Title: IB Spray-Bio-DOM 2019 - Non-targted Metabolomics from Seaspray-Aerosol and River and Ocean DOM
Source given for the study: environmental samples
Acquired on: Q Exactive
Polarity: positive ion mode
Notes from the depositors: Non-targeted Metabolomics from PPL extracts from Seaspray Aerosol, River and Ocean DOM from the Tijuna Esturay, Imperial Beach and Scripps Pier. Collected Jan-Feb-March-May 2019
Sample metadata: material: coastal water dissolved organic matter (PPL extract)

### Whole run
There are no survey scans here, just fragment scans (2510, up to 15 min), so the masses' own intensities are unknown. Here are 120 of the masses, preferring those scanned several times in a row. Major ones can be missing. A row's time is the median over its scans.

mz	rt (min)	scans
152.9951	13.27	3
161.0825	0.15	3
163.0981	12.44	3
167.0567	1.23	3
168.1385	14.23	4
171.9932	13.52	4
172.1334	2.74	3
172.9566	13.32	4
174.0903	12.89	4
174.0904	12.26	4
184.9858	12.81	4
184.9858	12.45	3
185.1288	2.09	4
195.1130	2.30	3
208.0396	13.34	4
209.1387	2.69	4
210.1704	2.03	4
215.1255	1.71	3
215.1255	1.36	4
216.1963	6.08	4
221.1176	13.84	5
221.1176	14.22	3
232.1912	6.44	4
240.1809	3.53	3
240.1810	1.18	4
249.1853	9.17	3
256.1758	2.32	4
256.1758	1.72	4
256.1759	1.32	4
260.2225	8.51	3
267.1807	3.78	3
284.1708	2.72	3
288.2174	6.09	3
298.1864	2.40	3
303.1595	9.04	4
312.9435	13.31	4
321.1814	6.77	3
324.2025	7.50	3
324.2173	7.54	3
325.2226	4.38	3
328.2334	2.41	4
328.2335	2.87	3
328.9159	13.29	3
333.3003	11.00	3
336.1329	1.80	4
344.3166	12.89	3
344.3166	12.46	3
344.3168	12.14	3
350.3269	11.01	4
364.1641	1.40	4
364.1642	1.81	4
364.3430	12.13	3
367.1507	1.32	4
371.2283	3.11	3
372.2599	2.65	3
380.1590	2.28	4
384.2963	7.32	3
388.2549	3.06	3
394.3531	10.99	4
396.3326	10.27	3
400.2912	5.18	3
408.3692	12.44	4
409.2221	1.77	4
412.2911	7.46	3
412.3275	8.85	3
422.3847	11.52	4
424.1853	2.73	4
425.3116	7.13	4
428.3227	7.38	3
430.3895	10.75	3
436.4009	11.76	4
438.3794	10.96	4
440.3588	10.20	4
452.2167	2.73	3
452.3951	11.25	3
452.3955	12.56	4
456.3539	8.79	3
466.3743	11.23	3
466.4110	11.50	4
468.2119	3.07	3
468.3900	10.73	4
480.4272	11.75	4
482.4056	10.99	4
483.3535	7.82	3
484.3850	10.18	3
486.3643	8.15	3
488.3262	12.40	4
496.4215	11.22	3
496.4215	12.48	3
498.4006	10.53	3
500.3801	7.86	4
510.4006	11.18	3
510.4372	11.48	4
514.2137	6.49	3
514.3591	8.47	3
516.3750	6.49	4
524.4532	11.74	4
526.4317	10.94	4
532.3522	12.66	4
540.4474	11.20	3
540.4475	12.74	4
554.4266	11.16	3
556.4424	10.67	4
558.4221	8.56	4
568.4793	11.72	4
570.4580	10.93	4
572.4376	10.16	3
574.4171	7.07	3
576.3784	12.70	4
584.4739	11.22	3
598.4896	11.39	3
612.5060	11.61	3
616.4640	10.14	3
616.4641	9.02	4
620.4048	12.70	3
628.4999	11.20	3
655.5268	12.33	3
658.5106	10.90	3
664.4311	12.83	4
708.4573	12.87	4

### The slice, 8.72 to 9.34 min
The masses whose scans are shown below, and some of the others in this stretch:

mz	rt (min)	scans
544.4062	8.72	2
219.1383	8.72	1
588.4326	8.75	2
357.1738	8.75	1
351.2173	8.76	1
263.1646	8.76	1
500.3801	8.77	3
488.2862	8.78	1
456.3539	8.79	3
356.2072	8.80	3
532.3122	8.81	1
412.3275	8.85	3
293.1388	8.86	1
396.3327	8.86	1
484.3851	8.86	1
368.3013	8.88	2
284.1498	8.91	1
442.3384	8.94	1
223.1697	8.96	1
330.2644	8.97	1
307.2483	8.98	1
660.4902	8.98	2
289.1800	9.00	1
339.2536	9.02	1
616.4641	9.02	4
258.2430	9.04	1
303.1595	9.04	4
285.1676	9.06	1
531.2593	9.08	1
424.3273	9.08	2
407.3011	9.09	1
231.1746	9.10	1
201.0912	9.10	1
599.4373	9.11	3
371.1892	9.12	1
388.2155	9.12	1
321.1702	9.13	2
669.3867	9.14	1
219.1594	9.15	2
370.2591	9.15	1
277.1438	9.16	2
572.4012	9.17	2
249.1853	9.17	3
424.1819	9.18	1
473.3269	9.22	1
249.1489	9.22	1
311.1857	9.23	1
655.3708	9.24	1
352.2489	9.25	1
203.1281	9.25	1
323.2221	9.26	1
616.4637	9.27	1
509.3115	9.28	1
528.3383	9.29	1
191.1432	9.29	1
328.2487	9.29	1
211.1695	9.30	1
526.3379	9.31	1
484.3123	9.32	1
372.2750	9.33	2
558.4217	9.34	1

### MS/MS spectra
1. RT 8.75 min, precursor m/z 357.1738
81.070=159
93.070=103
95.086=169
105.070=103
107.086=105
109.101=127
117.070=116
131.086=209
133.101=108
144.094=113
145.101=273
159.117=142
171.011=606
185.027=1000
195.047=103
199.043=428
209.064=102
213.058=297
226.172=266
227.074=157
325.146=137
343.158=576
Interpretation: The ion is C18H29O5S+.
Peak formulas, by exact mass: m/z 81.070 C6H9+ | m/z 93.070 C7H9+ | m/z 95.086 C7H11+ | m/z 105.070 C8H9+ | m/z 107.086 C8H11+ | m/z 109.101 C8H13+ | m/z 117.070 C9H9+ | m/z 131.086 C10H11+ | m/z 144.094 C11H12+• | m/z 145.101 C11H13+ | m/z 159.117 C12H15+ | m/z 171.011 C7H7O3S+ | m/z 185.027 C8H9O3S+ | m/z 195.047 C10H11O2S+ | m/z 199.043 C9H11O3S+ | m/z 209.064 C11H13O2S+ | m/z 213.058 C10H13O3S+ | m/z 226.172 C17H22+• | m/z 227.074 C11H15O3S+ | m/z 343.158 C17H27O5S+

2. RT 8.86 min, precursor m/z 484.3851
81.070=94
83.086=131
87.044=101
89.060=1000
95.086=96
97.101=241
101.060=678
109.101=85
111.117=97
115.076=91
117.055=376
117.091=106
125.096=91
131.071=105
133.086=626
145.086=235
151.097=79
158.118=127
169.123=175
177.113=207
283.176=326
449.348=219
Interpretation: Best ion formula, uncertain: C24H54NO8+.
Peak formulas, by exact mass: m/z 81.070 C6H9+ | m/z 83.086 C6H11+ | m/z 87.044 C4H7O2+ | m/z 89.060 C4H9O2+ | m/z 95.086 C7H11+ | m/z 97.101 C7H13+ | m/z 101.060 C5H9O2+ | m/z 109.101 C8H13+ | m/z 111.117 C8H15+ | m/z 115.076 C6H11O2+ | m/z 117.055 C5H9O3+ | m/z 117.091 C6H13O2+ | m/z 125.096 C8H13O+ | m/z 131.071 C6H11O3+ | m/z 145.086 C7H13O3+ | m/z 151.097 C6H15O4+ | m/z 158.118 C8H16NO2+ | m/z 169.123 C10H17O2+ | m/z 177.113 C8H17O4+ | m/z 283.176 C12H27O7+ | m/z 449.348 C24H49O7+
Chance of each structure for C24H50O8 [M+NH4]+: CCCCCCCCCCOCCOCCOCCOCCOCCOCCOCCO (0.18) | not listed (0.82)

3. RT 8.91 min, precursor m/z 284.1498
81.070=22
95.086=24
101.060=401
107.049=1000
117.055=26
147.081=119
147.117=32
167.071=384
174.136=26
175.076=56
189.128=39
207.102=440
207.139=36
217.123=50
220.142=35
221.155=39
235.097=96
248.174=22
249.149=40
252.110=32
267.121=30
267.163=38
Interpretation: The ion is C14H22NO5+.
Peak formulas, by exact mass: m/z 101.060 C5H9O2+ | m/z 107.049 C7H7O+ | m/z 147.081 C10H11O+ | m/z 167.071 C9H11O3+ | m/z 175.076 C11H11O2+ | m/z 207.102 C12H15O3+ | m/z 235.097 C13H15O4+

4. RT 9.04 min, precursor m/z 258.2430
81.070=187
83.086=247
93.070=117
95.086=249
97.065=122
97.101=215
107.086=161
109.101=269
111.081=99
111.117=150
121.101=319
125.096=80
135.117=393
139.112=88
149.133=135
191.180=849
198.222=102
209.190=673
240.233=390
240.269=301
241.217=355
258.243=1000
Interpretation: The ion is C15H32NO2+. Class: Fatty Acyls.
Peak formulas, by exact mass: m/z 81.070 C6H9+ | m/z 83.086 C6H11+ | m/z 93.070 C7H9+ | m/z 95.086 C7H11+ | m/z 97.065 C6H9O+ | m/z 97.101 C7H13+ | m/z 107.086 C8H11+ | m/z 109.101 C8H13+ | m/z 111.081 C7H11O+ | m/z 111.117 C8H15+ | m/z 121.101 C9H13+ | m/z 125.096 C8H13O+ | m/z 135.117 C10H15+ | m/z 139.112 C9H15O+ | m/z 191.180 C14H23+ | m/z 198.222 C13H28N+ | m/z 209.190 C14H25O+ | m/z 240.233 C15H30NO+ | m/z 241.217 C15H29O2+ | m/z 258.243 C15H32NO2+ (precursor)

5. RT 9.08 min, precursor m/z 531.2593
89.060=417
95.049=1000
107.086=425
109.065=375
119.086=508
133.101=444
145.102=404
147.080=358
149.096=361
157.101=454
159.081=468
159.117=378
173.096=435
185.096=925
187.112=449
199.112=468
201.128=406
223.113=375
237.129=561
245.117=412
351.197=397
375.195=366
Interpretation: Best ion formula, uncertain: C29H39O9+.
Peak formulas, by exact mass: m/z 89.060 C4H9O2+ | m/z 95.049 C6H7O+ | m/z 107.086 C8H11+ | m/z 109.065 C7H9O+ | m/z 119.086 C9H11+ | m/z 145.102 C11H13+ | m/z 147.080 C10H11O+ | m/z 149.096 C10H13O+ | m/z 157.101 C12H13+ | m/z 159.081 C11H11O+ | m/z 159.117 C12H15+ | m/z 173.096 C12H13O+ | m/z 185.096 C13H13O+ | m/z 187.112 C13H15O+ | m/z 199.112 C14H15O+ | m/z 201.128 C14H17O+ | m/z 223.113 C16H15O+ | m/z 237.129 C17H17O+ | m/z 351.197 C23H27O3+

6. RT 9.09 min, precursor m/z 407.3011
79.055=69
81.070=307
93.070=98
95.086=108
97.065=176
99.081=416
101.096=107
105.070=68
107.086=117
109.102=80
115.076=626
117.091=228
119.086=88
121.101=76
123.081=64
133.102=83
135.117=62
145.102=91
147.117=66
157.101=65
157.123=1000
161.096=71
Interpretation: Ion C21H43O7+, likely [M+H]+ of C21H42O7; structure open.
Peak formulas, by exact mass: m/z 79.055 C6H7+ | m/z 81.070 C6H9+ | m/z 93.070 C7H9+ | m/z 95.086 C7H11+ | m/z 97.065 C6H9O+ | m/z 99.081 C6H11O+ | m/z 101.096 C6H13O+ | m/z 105.070 C8H9+ | m/z 107.086 C8H11+ | m/z 109.102 C8H13+ | m/z 115.076 C6H11O2+ | m/z 117.091 C6H13O2+ | m/z 119.086 C9H11+ | m/z 121.101 C9H13+ | m/z 123.081 C8H11O+ | m/z 135.117 C10H15+ | m/z 145.102 C11H13+ | m/z 147.117 C11H15+ | m/z 157.101 C12H13+ | m/z 157.123 C9H17O2+ | m/z 161.096 C11H13O+
Chance of each structure for C21H42O7 [M+H]+: C=CCOCC(C)OCC(C)OCC(C)OCC(C)OCC(C)OCC(C)O (0.46) | not listed (0.54)

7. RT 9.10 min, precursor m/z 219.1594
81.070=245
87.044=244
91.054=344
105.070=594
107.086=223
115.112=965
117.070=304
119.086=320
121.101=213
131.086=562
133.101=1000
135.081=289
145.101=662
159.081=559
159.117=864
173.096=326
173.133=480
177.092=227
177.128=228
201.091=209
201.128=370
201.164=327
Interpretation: Ion C11H23O4+, likely [M+H]+ of C11H22O4; structure open.
Peak formulas, by exact mass: m/z 81.070 C6H9+ | m/z 87.044 C4H7O2+ | m/z 91.054 C7H7+ | m/z 105.070 C8H9+ | m/z 107.086 C8H11+ | m/z 115.112 C7H15O+ | m/z 117.070 C9H9+ | m/z 119.086 C9H11+ | m/z 121.101 C9H13+ | m/z 131.086 C10H11+ | m/z 135.081 C9H11O+

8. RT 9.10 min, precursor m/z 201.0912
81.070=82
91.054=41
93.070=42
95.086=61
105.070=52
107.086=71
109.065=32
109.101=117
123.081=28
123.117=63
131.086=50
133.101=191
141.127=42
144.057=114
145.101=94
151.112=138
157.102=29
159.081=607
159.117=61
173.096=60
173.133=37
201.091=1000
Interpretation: The ion is C13H13O2+. Class: Naphthalenes.
Peak formulas, by exact mass: m/z 81.070 C6H9+ | m/z 91.054 C7H7+ | m/z 93.070 C7H9+ | m/z 105.070 C8H9+ | m/z 109.065 C7H9O+ | m/z 131.086 C10H11+ | m/z 144.057 C10H8O+• | m/z 145.101 C11H13+ | m/z 157.102 C12H13+ | m/z 159.081 C11H11O+ | m/z 173.096 C12H13O+ | m/z 201.091 C13H13O2+ (precursor)

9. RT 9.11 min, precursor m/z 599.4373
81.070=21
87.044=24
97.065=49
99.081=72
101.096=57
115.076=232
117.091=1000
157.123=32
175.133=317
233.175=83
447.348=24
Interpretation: [M+H]+ of C30H62O11; best candidate, uncertain: PPG (10), CC(O)COC(C)COC(C)COC(C)COC(C)COC(C)COC(C)COC(C)COC(C)COC(C)CO. Class: Organooxygen compounds.
Peak formulas, by exact mass: m/z 97.065 C6H9O+ | m/z 99.081 C6H11O+ | m/z 101.096 C6H13O+ | m/z 115.076 C6H11O2+ | m/z 117.091 C6H13O2+ | m/z 175.133 C9H19O3+ | m/z 233.175 C12H25O4+
Chance of each structure for C30H62O11 [M+H]+: PPG (10), CC(O)COC(C)COC(C)COC(C)COC(C)COC(C)COC(C)COC(C)COC(C)COC(C)CO (0.51) | CC(O)COC(C)COC(C)COC(C)COC(C)COCC(C)OCC(C)OCC(C)OCC(C)OCC(C)O (0.09) | not listed (0.40)

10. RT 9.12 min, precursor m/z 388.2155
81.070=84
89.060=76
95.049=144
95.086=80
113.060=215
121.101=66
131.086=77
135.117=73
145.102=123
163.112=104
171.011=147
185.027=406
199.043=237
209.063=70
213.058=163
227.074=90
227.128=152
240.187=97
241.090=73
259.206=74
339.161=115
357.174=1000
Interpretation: Ion C19H34NO5S+, likely [M+NH4]+ of C19H30O5S; structure open.
Peak formulas, by exact mass: m/z 81.070 C6H9+ | m/z 95.049 C6H7O+ | m/z 95.086 C7H11+ | m/z 113.060 C6H9O2+ | m/z 121.101 C9H13+ | m/z 131.086 C10H11+ | m/z 135.117 C10H15+ | m/z 145.102 C11H13+ | m/z 163.112 C11H15O+ | m/z 171.011 C7H7O3S+ | m/z 185.027 C8H9O3S+ | m/z 199.043 C9H11O3S+ | m/z 209.063 C11H13O2S+ | m/z 213.058 C10H13O3S+ | m/z 227.074 C11H15O3S+ | m/z 227.128 C12H19O4+ | m/z 241.090 C12H17O3S+ | m/z 259.206 C18H27O+ | m/z 357.174 C18H29O5S+

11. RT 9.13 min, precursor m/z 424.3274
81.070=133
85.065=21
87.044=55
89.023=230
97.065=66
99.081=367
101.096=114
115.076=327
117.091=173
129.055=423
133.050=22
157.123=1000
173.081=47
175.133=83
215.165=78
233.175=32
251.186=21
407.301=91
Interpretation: Elutes with scan 6, and together they fit one molecule, C21H42O7, as [M+H]+ there and [M+NH4]+ here. [M+NH4]+ of C21H42O7; best candidate, uncertain: C=CCOCC(C)OCC(C)OCC(C)OCC(C)OCC(C)OCC(C)O. Class: Organooxygen compounds.
Peak formulas, by exact mass: m/z 81.070 C6H9+ | m/z 87.044 C4H7O2+ | m/z 89.023 C3H5O3+ | m/z 97.065 C6H9O+ | m/z 99.081 C6H11O+ | m/z 101.096 C6H13O+ | m/z 115.076 C6H11O2+ | m/z 117.091 C6H13O2+ | m/z 129.055 C6H9O3+ | m/z 157.123 C9H17O2+ | m/z 173.081 C8H13O4+ | m/z 175.133 C9H19O3+ | m/z 215.165 C12H23O3+ | m/z 407.301 C21H43O7+
Chance of each structure for C21H42O7 [M+NH4]+: C=CCOCC(C)OCC(C)OCC(C)OCC(C)OCC(C)OCC(C)O (0.60) | not listed (0.40)

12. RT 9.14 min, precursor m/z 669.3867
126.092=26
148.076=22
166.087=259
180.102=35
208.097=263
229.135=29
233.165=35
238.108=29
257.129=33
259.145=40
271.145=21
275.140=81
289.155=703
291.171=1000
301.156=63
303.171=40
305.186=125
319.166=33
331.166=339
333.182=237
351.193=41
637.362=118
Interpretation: By mass alone: 166.087 C9H12NO2+. Formula candidates: C36H53N4O8+, score 0.16.

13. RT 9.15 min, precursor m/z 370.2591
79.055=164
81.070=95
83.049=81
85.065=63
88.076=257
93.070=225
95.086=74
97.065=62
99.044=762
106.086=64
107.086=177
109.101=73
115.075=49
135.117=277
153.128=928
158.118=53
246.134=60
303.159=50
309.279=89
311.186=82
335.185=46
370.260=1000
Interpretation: The ion is C20H36NO5+.
Peak formulas, by exact mass: m/z 79.055 C6H7+ | m/z 81.070 C6H9+ | m/z 83.049 C5H7O+ | m/z 85.065 C5H9O+ | m/z 88.076 C4H10NO+ | m/z 93.070 C7H9+ | m/z 95.086 C7H11+ | m/z 97.065 C6H9O+ | m/z 99.044 C5H7O2+ | m/z 106.086 C4H12NO2+ | m/z 107.086 C8H11+ | m/z 109.101 C8H13+ | m/z 115.075 C6H11O2+ | m/z 135.117 C10H15+ | m/z 153.128 C10H17O+ | m/z 158.118 C8H16NO2+ | m/z 246.134 C11H20NO5+ | m/z 311.186 C17H27O5+ | m/z 370.260 C20H36NO5+ (precursor)

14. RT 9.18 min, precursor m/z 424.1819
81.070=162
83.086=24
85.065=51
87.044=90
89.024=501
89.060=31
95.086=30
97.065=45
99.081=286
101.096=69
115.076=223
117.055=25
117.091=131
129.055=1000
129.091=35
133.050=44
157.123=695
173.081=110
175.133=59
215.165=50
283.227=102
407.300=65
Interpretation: Ion C17H30NO11+, likely [M+NH4]+ of C17H26O11; structure open. Class: Carboxylic acids and derivatives.
Peak formulas, by exact mass: m/z 81.070 C6H9+ | m/z 85.065 C5H9O+ | m/z 87.044 C4H7O2+ | m/z 89.024 C3H5O3+ | m/z 97.065 C6H9O+ | m/z 99.081 C6H11O+ | m/z 101.096 C6H13O+ | m/z 115.076 C6H11O2+ | m/z 117.091 C6H13O2+ | m/z 129.055 C6H9O3+ | m/z 133.050 C5H9O4+ | m/z 157.123 C9H17O2+ | m/z 173.081 C8H13O4+ | m/z 175.133 C9H19O3+ | m/z 215.165 C12H23O3+
Chance of each structure for C17H26O11 [M+NH4]+: C=CCOC(=O)OCCOCCOC(=O)OCCOCCOC(=O)OCC=C (in silico) (0.14) | not listed (0.86)

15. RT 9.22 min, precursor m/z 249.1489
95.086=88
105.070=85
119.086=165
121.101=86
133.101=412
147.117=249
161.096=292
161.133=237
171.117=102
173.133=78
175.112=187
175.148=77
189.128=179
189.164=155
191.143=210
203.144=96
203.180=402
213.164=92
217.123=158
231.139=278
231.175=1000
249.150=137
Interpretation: Ion C15H21O3+, likely [M+H]+ of C15H20O3; structure open. Class: Prenol lipids.
Peak formulas, by exact mass: m/z 95.086 C7H11+ | m/z 105.070 C8H9+ | m/z 119.086 C9H11+ | m/z 121.101 C9H13+ | m/z 147.117 C11H15+ | m/z 161.096 C11H13O+ | m/z 161.133 C12H17+ | m/z 171.117 C13H15+ | m/z 173.133 C13H17+ | m/z 175.112 C12H15O+ | m/z 175.148 C13H19+ | m/z 189.128 C13H17O+ | m/z 191.143 C13H19O+ | m/z 203.144 C14H19O+ | m/z 217.123 C14H17O2+ | m/z 249.150 C15H21O3+ (precursor)

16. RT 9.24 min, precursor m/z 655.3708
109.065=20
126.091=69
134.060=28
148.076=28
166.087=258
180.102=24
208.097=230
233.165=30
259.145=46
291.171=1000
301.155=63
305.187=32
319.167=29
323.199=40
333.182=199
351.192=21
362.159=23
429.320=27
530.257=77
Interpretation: Best ion formula, uncertain: C35H51N4O8+.
Peak formulas, by exact mass: m/z 126.091 C7H12NO+ | m/z 166.087 C9H12NO2+ | m/z 208.097 C11H14NO3+ | m/z 259.145 C15H19N2O2+ | m/z 291.171 C16H23N2O3+ | m/z 301.155 C17H21N2O3+ | m/z 333.182 C18H25N2O4+

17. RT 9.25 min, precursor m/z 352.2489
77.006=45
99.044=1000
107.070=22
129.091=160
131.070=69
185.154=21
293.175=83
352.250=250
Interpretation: The ion is C20H34NO4+.
Peak formulas, by exact mass: m/z 99.044 C5H7O2+ | m/z 129.091 C7H13O2+ | m/z 131.070 C6H11O3+ | m/z 293.175 C17H25O4+ | m/z 352.250 C20H34NO4+ (precursor)

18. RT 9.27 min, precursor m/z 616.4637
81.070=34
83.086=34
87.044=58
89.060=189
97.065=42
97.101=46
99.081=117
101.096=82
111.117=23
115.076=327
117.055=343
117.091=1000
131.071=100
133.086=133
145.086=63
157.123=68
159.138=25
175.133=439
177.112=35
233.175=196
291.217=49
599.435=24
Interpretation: Likely PPG (10), CC(O)COC(C)COC(C)COC(C)COC(C)COC(C)COC(C)COC(C)COC(C)COC(C)CO or a close isomer (C30H62O11, [M+NH4]+). Class: Organooxygen compounds.
Peak formulas, by exact mass: m/z 87.044 C4H7O2+ | m/z 89.060 C4H9O2+ | m/z 97.065 C6H9O+ | m/z 97.101 C7H13+ | m/z 99.081 C6H11O+ | m/z 101.096 C6H13O+ | m/z 115.076 C6H11O2+ | m/z 117.055 C5H9O3+ | m/z 117.091 C6H13O2+ | m/z 131.071 C6H11O3+ | m/z 145.086 C7H13O3+ | m/z 157.123 C9H17O2+ | m/z 175.133 C9H19O3+ | m/z 233.175 C12H25O4+ | m/z 291.217 C15H31O5+
Chance of each structure for C30H62O11 [M+NH4]+: PPG (10), CC(O)COC(C)COC(C)COC(C)COC(C)COC(C)COC(C)COC(C)COC(C)COC(C)CO (0.46) | CC(O)COC(C)COC(C)COC(C)COC(C)COCC(C)OCC(C)OCC(C)OCC(C)OCC(C)O (0.05) | not listed (0.49)

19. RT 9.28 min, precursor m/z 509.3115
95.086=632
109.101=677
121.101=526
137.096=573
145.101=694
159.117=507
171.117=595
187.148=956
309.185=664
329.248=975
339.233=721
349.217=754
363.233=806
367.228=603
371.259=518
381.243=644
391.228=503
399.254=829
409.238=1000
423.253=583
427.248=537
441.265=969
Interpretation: Ion C28H45O8+, likely [M+H]+ of C28H44O8; structure open.
Peak formulas, by exact mass: m/z 95.086 C7H11+ | m/z 109.101 C8H13+ | m/z 121.101 C9H13+ | m/z 137.096 C9H13O+ | m/z 145.101 C11H13+ | m/z 159.117 C12H15+ | m/z 171.117 C13H15+ | m/z 187.148 C14H19+ | m/z 329.248 C22H33O2+ | m/z 363.233 C25H31O2+ | m/z 371.259 C24H35O3+ | m/z 381.243 C25H33O3+ | m/z 391.228 C26H31O3+ | m/z 399.254 C25H35O4+ | m/z 409.238 C26H33O4+ | m/z 423.253 C27H35O4+ | m/z 427.248 C26H35O5+ | m/z 441.265 C27H37O5+

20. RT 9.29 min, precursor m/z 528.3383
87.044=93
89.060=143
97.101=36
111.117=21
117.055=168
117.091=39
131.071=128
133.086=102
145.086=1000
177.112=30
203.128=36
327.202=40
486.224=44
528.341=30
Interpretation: Ion C24H50NO11+, likely [M+NH4]+ of C24H46O11; structure open.
Peak formulas, by exact mass: m/z 87.044 C4H7O2+ | m/z 89.060 C4H9O2+ | m/z 117.055 C5H9O3+ | m/z 131.071 C6H11O3+ | m/z 145.086 C7H13O3+ | m/z 327.202 C14H31O8+ | m/z 528.341 C24H50NO11+ (precursor)
Chance of each structure for C24H46O11 [M+NH4]+: C=CCOCCOCCOCCOCCOCCOCCOCCOCCOCCC(=O)OCC (0.13) | CCOC(=O)CCOCCOCCOCCOCCOCCOCCOCCOC1CCCCO1 (0.12) | not listed (0.75)

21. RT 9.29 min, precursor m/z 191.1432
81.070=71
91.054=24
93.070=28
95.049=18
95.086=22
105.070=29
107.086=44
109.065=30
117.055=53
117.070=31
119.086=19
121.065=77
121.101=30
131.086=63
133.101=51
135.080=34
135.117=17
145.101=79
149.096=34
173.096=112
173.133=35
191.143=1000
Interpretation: The ion is C13H19O+.
Peak formulas, by exact mass: m/z 81.070 C6H9+ | m/z 91.054 C7H7+ | m/z 93.070 C7H9+ | m/z 95.049 C6H7O+ | m/z 95.086 C7H11+ | m/z 105.070 C8H9+ | m/z 107.086 C8H11+ | m/z 109.065 C7H9O+ | m/z 117.070 C9H9+ | m/z 119.086 C9H11+ | m/z 121.065 C8H9O+ | m/z 121.101 C9H13+ | m/z 131.086 C10H11+ | m/z 135.080 C9H11O+ | m/z 135.117 C10H15+ | m/z 145.101 C11H13+ | m/z 149.096 C10H13O+ | m/z 173.133 C13H17+ | m/z 191.143 C13H19O+ (precursor)

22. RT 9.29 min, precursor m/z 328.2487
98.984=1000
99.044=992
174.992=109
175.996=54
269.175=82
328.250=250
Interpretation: The ion is C18H34NO4+.

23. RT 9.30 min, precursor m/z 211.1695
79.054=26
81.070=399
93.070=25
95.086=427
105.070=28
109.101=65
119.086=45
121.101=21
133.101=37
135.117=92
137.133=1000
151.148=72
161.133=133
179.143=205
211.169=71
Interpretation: The ion is C13H23O2+.
Peak formulas, by exact mass: m/z 81.070 C6H9+ | m/z 95.086 C7H11+ | m/z 109.101 C8H13+ | m/z 135.117 C10H15+ | m/z 137.133 C10H17+ | m/z 151.148 C11H19+ | m/z 161.133 C12H17+ | m/z 179.143 C12H19O+ | m/z 211.169 C13H23O2+ (precursor)

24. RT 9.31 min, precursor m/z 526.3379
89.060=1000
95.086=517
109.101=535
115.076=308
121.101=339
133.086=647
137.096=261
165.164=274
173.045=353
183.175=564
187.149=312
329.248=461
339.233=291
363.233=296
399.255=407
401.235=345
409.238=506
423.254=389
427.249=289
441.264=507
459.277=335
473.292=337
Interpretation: Comes out with scan 19, and together they fit one molecule, C28H44O8, as [M+H]+ there and [M+NH4]+ here. That would make the ion C28H48NO8+.
Peak formulas, by exact mass: m/z 95.086 C7H11+ | m/z 109.101 C8H13+ | m/z 115.076 C6H11O2+ | m/z 121.101 C9H13+ | m/z 137.096 C9H13O+ | m/z 165.164 C12H21+ | m/z 173.045 C7H9O5+ | m/z 183.175 C12H23O+ | m/z 187.149 C14H19+ | m/z 329.248 C22H33O2+ | m/z 363.233 C25H31O2+ | m/z 399.255 C25H35O4+ | m/z 409.238 C26H33O4+ | m/z 423.254 C27H35O4+ | m/z 427.249 C26H35O5+ | m/z 441.264 C27H37O5+ | m/z 473.292 C28H41O6+

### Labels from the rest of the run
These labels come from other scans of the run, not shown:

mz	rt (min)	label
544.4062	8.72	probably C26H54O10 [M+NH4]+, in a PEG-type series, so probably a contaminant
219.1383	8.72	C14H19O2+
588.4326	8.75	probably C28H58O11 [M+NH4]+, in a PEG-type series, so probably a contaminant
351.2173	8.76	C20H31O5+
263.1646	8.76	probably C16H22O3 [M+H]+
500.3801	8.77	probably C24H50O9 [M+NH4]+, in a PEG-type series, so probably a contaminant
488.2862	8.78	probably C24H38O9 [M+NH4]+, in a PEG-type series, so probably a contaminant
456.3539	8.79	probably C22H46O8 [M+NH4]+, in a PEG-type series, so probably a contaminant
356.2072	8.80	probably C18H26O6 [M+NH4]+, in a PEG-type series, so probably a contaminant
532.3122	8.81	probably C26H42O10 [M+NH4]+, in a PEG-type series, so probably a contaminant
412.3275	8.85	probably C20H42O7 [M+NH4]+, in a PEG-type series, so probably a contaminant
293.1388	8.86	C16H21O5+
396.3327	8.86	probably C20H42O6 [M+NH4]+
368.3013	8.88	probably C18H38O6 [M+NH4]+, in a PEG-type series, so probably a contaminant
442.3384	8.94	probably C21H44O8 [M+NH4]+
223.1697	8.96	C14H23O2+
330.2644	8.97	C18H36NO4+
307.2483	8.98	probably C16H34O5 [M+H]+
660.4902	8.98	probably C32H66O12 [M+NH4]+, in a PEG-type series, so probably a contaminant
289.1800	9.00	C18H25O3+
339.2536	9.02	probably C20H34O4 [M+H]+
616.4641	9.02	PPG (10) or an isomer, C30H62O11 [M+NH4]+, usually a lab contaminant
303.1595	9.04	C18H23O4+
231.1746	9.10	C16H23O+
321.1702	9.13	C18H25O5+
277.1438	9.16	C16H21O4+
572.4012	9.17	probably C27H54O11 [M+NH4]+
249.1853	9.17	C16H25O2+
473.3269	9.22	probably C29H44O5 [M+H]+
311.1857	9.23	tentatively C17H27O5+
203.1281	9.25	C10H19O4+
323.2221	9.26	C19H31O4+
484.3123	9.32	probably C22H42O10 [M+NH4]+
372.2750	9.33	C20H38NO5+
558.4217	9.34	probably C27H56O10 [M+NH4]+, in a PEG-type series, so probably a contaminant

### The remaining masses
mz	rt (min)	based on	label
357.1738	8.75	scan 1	C18H29O5S+
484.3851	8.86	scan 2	tentatively C24H54NO8+
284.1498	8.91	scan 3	C14H22NO5+
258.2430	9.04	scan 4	C15H32NO2+
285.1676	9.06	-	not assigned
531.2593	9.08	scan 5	tentatively C29H39O9+
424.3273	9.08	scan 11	tentatively C=CCOCC(C)OCC(C)OCC(C)OCC(C)OCC(C)OCC(C)O, C21H42O7 [M+NH4]+, usually a lab contaminant
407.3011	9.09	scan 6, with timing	probably [M+H]+ of the molecule that gives 424.3273 (tentatively C=CCOCC(C)OCC(C)OCC(C)OCC(C)OCC(C)OCC(C)O), usually a lab contaminant
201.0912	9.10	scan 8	C13H13O2+
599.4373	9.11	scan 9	tentatively PPG (10), C30H62O11 [M+H]+, usually a lab contaminant
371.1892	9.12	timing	probably [M+H]+ of the molecule that gives 388.2155 (C19H30O5S)
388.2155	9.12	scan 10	probably C19H30O5S [M+NH4]+
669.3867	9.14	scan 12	not assigned
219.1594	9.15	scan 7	probably C11H22O4 [M+H]+
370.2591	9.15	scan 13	C20H36NO5+
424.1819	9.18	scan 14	probably C17H26O11 [M+NH4]+
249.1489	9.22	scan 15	probably C15H20O3 [M+H]+
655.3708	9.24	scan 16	tentatively C35H51N4O8+
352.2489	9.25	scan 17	C20H34NO4+
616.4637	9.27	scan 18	likely PPG (10) or an isomer, C30H62O11 [M+NH4]+, usually a lab contaminant
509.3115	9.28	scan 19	probably C28H44O8 [M+H]+
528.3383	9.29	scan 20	probably C24H46O11 [M+NH4]+
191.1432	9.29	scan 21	C13H19O+
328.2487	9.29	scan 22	probably C18H34NO4+
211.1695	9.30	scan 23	C13H23O2+
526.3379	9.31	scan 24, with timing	probably [M+NH4]+ of the molecule that gives 509.3115 (C28H44O8)

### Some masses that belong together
- At 9.08 min, 2 masses probably come from one molecule, tentatively C=CCOCC(C)OCC(C)OCC(C)OCC(C)OCC(C)OCC(C)O (C21H42O7), usually a lab contaminant: 424.3273 [M+NH4]+ and 407.3011 [M+H]+.
- At 9.12 min, 2 masses probably come from one molecule, C19H30O5S: 388.2155 [M+NH4]+ and 371.1892 [M+H]+.
- At 9.28 min, 2 masses probably come from one molecule, C28H44O8: 509.3115 [M+H]+ and 526.3379 [M+NH4]+.